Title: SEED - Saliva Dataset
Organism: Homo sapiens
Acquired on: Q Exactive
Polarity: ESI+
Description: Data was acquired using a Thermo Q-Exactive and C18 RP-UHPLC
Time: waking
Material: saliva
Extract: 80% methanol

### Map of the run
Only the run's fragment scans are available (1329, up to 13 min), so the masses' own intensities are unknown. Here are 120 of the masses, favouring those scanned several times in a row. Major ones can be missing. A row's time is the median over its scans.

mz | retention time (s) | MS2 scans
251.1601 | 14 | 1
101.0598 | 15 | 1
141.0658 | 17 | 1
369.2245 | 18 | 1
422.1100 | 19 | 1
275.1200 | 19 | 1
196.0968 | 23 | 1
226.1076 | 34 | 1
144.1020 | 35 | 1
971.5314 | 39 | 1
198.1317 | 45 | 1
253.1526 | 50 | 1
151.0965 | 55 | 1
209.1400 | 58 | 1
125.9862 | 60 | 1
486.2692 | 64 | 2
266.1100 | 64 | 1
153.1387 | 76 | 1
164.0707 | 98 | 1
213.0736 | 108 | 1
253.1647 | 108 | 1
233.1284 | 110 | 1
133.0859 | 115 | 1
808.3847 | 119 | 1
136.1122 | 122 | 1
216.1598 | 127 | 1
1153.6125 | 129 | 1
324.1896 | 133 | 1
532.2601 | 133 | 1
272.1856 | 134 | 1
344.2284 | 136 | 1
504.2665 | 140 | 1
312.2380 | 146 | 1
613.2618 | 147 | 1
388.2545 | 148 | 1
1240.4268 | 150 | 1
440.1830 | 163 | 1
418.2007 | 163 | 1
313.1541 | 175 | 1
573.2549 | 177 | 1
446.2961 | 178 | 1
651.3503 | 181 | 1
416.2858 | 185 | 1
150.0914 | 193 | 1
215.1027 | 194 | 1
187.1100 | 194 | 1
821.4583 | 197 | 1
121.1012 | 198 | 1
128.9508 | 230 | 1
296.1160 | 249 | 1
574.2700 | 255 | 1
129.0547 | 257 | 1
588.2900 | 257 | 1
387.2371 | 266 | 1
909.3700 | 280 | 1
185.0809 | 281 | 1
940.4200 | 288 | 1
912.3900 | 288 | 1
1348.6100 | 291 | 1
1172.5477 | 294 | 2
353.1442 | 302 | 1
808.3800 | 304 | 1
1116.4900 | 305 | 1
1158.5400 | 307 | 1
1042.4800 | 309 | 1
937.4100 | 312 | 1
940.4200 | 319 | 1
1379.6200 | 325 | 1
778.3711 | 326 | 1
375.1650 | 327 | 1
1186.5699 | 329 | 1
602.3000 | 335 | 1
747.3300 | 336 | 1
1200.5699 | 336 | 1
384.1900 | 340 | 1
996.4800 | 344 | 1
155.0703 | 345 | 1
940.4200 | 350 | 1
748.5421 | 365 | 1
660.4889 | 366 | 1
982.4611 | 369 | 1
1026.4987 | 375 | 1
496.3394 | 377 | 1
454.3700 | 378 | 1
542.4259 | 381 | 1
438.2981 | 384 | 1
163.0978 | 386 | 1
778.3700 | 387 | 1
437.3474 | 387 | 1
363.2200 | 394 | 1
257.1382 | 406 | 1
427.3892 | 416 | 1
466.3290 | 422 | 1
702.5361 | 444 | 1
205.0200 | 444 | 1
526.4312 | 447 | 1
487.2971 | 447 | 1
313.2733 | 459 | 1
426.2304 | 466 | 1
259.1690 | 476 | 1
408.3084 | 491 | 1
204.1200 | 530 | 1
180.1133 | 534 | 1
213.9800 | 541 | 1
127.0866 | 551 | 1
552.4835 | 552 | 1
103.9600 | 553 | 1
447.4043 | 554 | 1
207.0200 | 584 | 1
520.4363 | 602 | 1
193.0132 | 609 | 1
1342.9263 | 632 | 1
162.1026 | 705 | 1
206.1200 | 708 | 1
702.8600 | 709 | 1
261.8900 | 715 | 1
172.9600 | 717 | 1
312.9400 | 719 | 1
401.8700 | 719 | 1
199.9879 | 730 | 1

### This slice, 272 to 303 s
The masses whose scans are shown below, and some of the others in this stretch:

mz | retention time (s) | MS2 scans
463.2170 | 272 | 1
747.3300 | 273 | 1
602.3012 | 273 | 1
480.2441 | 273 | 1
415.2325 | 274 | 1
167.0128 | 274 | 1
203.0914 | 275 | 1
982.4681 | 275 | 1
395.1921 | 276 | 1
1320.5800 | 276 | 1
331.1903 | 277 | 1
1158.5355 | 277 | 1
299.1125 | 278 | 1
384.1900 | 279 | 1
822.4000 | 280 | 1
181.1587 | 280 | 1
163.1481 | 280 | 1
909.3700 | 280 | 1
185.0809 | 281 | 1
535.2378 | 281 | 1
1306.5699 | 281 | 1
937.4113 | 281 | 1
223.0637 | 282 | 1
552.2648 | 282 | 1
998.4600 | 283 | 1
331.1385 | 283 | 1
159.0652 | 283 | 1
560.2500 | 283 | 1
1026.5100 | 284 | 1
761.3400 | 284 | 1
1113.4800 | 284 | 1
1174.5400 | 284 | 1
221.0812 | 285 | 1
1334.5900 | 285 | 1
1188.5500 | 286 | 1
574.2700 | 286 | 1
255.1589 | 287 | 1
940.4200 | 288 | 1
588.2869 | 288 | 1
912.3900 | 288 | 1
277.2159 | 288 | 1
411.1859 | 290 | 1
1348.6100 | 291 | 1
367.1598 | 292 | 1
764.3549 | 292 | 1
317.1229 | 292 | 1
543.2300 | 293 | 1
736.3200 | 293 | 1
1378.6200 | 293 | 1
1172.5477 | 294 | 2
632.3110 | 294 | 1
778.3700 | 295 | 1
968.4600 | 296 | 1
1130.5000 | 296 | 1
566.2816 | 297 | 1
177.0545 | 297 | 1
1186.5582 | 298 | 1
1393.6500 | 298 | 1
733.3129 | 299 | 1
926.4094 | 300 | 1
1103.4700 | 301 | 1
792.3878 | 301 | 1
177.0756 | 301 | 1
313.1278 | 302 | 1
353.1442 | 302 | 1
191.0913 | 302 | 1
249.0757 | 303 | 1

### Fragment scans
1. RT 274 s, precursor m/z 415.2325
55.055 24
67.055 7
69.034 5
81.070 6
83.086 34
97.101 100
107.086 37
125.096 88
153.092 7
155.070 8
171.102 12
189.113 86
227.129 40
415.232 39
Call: Peaks explained: 125.096 C8H13O+, 97.101 C7H13+. Ion formula C21H35O8+; adduct and structure open. Confidence 0.94.

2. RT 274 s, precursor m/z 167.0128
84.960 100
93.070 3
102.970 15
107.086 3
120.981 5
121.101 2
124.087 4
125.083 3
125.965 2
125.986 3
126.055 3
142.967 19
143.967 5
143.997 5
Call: Probably not a sample metabolite as such: calcium adduct ion, CaC5H7N2O2+. Confidence 0.86.

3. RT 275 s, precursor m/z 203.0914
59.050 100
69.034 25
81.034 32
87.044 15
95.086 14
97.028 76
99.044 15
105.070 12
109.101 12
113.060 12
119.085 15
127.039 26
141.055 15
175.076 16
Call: Ion formula C9H15O5+; adduct and structure open. Another ion of the same compound would help confirm this. Confidence 0.96.

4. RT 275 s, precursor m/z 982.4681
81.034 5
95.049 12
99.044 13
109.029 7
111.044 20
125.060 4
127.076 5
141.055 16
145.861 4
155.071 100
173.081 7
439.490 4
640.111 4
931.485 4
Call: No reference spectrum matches. No confident formula. Low-mass fragments fit 155.071 C8H11O3+, 141.055 C7H9O3+, 111.044 C6H7O2+, 99.044 C5H7O2+, 95.049 C6H7O+.

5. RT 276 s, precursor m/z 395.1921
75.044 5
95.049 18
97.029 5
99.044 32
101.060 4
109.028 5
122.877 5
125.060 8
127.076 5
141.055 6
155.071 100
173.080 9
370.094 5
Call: Ion C17H31O10+, likely [M+H]+ of C17H30O10; structure open. Confidence 0.79.
Structure candidates for C17H30O10 [M+H]+, most likely first:
- COCC1OC(OC2C3COC(O3)C(OC)C2OC)C(OC)C(OC)C1O (in silico): 0.10
- COCC1OC(OC2C3COC(O3)C(O)C2OC)C(OC)C(OC)C1OC (in silico): 0.03
- COCC1OC(OC2C=C(OC)C(O)OC2CO)C(OC)C(OC)C1OC: 0.03
- COCC1OC(OC2C3COC(O3)C(OC)C2OC)C(O)C(OC)C1OC (in silico): 0.03
- none of these: 0.81

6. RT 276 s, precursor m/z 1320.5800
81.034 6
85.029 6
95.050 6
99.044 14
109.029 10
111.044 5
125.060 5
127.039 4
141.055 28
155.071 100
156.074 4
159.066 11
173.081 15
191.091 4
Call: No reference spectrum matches. No confident formula. Low-mass fragments fit 173.081 C8H13O4+, 159.066 C7H11O4+, 155.071 C8H11O3+, 141.055 C7H9O3+, 99.044 C5H7O2+.

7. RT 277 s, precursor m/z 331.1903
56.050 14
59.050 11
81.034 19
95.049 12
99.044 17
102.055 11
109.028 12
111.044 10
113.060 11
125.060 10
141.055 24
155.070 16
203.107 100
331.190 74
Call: Assigned product ions: 203.107 C13H15O2+, 141.055 C7H9O3+. Ion formula C20H27O4+; adduct and structure open. Confidence 1.00.

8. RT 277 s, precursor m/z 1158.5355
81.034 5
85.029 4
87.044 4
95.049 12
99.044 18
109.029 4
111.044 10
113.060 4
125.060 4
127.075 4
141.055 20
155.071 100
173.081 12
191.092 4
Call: Fragments: 155.071 C8H11O3+, 141.055 C7H9O3+. Best ion formula, uncertain: C48H88NO30+. Confidence 0.58.

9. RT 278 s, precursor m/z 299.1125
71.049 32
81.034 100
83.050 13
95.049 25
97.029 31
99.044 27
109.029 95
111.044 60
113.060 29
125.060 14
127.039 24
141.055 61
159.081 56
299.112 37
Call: Best ion formula, uncertain: C14H19O7+. Confidence 0.56.

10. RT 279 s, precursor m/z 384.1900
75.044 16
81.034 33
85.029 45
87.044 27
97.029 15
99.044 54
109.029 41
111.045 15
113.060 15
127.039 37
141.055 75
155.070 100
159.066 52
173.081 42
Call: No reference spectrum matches. No confident formula. Low-mass fragments fit 159.066 C7H11O4+, 155.070 C8H11O3+, 141.055 C7H9O3+, 99.044 C5H7O2+, 85.029 C4H5O2+.

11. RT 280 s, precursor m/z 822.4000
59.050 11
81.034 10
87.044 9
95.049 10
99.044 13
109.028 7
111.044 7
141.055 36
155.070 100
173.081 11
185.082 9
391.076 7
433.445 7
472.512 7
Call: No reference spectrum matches. No confident formula. Low-mass fragments fit 173.081 C8H13O4+, 155.070 C8H11O3+, 141.055 C7H9O3+, 99.044 C5H7O2+, 59.050 C3H7O+.

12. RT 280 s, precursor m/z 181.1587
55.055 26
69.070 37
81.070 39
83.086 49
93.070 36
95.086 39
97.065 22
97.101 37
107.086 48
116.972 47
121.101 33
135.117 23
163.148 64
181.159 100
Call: Ion formula C12H21O+; adduct and structure open. Confidence 1.00.

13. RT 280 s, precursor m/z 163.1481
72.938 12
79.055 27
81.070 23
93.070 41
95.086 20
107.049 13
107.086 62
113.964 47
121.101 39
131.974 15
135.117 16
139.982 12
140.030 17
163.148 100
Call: Ion formula C12H19+; adduct and structure open. Confidence 0.99.

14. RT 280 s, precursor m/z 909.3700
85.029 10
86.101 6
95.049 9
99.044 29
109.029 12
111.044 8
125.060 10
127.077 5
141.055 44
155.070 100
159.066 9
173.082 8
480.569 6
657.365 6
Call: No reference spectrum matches. No confident formula. Low-mass fragments fit 155.070 C8H11O3+, 141.055 C7H9O3+, 125.060 C7H9O2+, 109.029 C6H5O2+, 99.044 C5H7O2+.

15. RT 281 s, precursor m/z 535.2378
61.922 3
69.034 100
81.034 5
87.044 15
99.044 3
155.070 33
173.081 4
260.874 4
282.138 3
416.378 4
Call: Likely CC(O)CC(=O)OC(C)CC(=O)OC(C)CC(=O)OC(C)CC(=O)OC(C)CC(=O)OC(C)CC(=O)O (C24H38O13, [M+H]+). Confidence 0.73.
Structure candidates for C24H38O13 [M+H]+, most likely first:
- CC(O)CC(=O)OC(C)CC(=O)OC(C)CC(=O)OC(C)CC(=O)OC(C)CC(=O)OC(C)CC(=O)O: 0.73
- none of these: 0.27

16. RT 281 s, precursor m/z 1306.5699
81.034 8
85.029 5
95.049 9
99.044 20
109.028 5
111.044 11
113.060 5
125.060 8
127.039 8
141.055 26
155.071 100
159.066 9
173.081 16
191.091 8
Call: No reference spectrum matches. No confident formula. Low-mass fragments fit 173.081 C8H13O4+, 155.071 C8H11O3+, 141.055 C7H9O3+, 111.044 C6H7O2+, 99.044 C5H7O2+.

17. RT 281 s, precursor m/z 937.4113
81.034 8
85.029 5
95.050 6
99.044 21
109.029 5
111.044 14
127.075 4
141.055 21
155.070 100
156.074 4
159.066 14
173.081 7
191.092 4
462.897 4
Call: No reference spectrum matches. No confident formula. Low-mass fragments fit 159.066 C7H11O4+, 155.070 C8H11O3+, 141.055 C7H9O3+, 111.044 C6H7O2+, 99.044 C5H7O2+.

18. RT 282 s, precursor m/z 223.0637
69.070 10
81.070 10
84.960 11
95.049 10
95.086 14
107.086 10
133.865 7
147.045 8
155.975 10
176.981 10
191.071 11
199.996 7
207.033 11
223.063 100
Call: Reads as inorganic or metal-containing ion. A better scan would help confirm this. Confidence 0.78.

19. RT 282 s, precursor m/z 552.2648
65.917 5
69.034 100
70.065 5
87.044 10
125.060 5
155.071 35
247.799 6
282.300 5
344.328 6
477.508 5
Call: Comes out with scan 15, and the two masses fit one molecule, C24H38O13, as [M+H]+ there and [M+NH4]+ here. Likely CC(O)CC(=O)OC(C)CC(=O)OC(C)CC(=O)OC(C)CC(=O)OC(C)CC(=O)OC(C)CC(=O)O (C24H38O13, [M+NH4]+). Confidence 0.76. Likely class: Carboxylic acids and derivatives.
Structure candidates for C24H38O13 [M+NH4]+, most likely first:
- CC(O)CC(=O)OC(C)CC(=O)OC(C)CC(=O)OC(C)CC(=O)OC(C)CC(=O)OC(C)CC(=O)O: 0.76
- none of these: 0.24

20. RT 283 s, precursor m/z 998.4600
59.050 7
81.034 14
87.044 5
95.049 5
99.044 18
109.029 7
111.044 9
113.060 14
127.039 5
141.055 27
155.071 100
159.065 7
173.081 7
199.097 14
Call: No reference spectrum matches. No confident formula. Low-mass fragments fit 155.071 C8H11O3+, 141.055 C7H9O3+, 113.060 C6H9O2+, 99.044 C5H7O2+, 81.034 C5H5O+.

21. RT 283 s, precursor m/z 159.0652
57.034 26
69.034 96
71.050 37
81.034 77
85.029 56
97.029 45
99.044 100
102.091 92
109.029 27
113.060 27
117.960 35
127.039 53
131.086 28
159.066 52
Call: Ion C7H11O4+, likely [M+H]+ of C7H10O4; structure open. Confidence 0.75.

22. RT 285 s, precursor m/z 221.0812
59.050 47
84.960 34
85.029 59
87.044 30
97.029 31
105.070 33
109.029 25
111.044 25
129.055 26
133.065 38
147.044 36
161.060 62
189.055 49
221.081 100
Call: Ion formula C12H13O4+; adduct and structure open. Confidence 1.00.

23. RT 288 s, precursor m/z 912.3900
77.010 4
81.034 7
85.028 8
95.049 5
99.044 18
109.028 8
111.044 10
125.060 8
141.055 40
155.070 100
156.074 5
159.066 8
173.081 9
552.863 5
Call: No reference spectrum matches. No confident formula. Low-mass fragments fit 173.081 C8H13O4+, 155.070 C8H11O3+, 141.055 C7H9O3+, 111.044 C6H7O2+, 99.044 C5H7O2+.

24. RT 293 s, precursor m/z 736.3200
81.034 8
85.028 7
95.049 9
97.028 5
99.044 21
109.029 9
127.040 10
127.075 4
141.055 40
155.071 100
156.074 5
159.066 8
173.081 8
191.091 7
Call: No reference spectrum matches. Candidate ion formulas, none certain: C36H50NO15+ 0.12. Low-mass fragments fit 155.071 C8H11O3+, 141.055 C7H9O3+, 127.040 C6H7O3+, 109.029 C6H5O2+, 99.044 C5H7O2+.

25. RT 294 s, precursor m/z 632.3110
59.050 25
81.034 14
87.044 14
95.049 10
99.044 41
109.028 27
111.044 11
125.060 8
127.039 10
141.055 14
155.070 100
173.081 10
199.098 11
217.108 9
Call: Best ion formula, uncertain: C26H50NO16+. Confidence 0.71.

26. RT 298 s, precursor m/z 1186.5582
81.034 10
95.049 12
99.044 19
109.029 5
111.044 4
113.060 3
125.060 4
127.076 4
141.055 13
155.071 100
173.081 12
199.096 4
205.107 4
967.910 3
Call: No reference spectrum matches. No confident formula. Low-mass fragments fit 173.081 C8H13O4+, 155.071 C8H11O3+, 141.055 C7H9O3+, 99.044 C5H7O2+, 95.049 C6H7O+.

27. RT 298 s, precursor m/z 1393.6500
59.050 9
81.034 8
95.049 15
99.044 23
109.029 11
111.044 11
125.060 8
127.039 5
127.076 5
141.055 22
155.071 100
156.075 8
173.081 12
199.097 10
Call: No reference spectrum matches. No confident formula. Low-mass fragments fit 173.081 C8H13O4+, 155.071 C8H11O3+, 141.055 C7H9O3+, 99.044 C5H7O2+, 95.049 C6H7O+.

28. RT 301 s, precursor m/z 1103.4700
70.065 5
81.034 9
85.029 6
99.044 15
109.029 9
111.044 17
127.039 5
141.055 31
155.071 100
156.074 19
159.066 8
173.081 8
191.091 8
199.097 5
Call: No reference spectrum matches. No confident formula. Low-mass fragments fit 155.071 C8H11O3+, 141.055 C7H9O3+, 111.044 C6H7O2+, 109.029 C6H5O2+, 99.044 C5H7O2+.

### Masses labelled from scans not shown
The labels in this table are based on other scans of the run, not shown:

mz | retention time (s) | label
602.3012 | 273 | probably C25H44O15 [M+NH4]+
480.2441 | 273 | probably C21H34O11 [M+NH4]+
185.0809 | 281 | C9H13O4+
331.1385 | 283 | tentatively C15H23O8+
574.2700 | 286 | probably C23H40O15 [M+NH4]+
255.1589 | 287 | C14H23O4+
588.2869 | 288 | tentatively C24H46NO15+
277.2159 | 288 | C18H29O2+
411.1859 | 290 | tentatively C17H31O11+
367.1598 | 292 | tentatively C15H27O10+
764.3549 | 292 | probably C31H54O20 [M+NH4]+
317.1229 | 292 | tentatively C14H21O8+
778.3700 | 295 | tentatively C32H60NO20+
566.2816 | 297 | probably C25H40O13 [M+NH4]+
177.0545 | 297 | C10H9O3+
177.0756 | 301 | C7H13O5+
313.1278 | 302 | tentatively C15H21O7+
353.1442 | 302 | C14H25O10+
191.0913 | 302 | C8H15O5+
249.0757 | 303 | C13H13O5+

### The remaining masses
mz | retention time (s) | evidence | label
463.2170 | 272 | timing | probably [M+H]+ of the molecule that gives 480.2441 (C21H34O11)
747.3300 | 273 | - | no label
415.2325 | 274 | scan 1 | C21H35O8+
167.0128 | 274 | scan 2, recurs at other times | probably a calcium adduct ion (perhaps background, or a peak's tail)
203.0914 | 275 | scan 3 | probably C9H15O5+
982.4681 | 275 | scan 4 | no label
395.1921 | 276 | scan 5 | probably C17H30O10 [M+H]+
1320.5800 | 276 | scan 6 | no label
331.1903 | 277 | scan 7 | C20H27O4+
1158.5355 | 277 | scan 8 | tentatively C48H88NO30+
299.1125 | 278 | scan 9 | tentatively C14H19O7+
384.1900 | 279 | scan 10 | no label
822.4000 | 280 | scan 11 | no label
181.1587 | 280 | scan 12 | C12H21O+
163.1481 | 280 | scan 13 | C12H19+
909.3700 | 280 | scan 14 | no label
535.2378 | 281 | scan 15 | likely CC(O)CC(=O)OC(C)CC(=O)OC(C)CC(=O)OC(C)CC(=O)OC(C)CC(=O)OC(C)CC(=O)O, C24H38O13 [M+H]+, usually a lab contaminant
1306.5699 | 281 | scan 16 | no label
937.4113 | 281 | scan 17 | no label
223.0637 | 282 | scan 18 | probably an inorganic or metal-containing ion
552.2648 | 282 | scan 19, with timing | probably [M+NH4]+ of the molecule that gives 535.2378 (C24H38O13), usually a lab contaminant
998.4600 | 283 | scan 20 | no label
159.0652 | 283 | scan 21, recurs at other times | probably C7H10O4 [M+H]+ (perhaps background, or a peak's tail)
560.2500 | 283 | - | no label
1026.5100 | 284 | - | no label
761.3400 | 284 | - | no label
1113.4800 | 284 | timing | probably [2M+H]+ of the molecule that gives 574.2700 (C23H40O15)
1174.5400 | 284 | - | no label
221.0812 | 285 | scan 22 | C12H13O4+
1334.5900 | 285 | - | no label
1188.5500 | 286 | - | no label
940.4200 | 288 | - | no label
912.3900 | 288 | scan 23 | no label
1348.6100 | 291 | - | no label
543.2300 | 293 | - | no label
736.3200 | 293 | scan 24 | no label
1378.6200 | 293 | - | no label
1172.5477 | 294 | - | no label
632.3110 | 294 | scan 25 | tentatively C26H50NO16+
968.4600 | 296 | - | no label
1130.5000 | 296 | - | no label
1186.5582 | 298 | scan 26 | no label
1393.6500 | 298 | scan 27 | no label
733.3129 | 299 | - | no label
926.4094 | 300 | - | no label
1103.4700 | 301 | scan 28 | no label
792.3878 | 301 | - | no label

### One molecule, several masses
- At 273 s, 2 masses probably come from one molecule, C21H34O11: 480.2441 [M+NH4]+ and 463.2170 [M+H]+.
- At 281 s, 2 masses probably come from one molecule, likely CC(O)CC(=O)OC(C)CC(=O)OC(C)CC(=O)OC(C)CC(=O)OC(C)CC(=O)OC(C)CC(=O)O (C24H38O13), usually a lab contaminant: 535.2378 [M+H]+ and 552.2648 [M+NH4]+.
- At 286 s, 2 masses probably come from one molecule, C23H40O15: 574.2700 [M+NH4]+ and 1113.4800 [2M+H]+.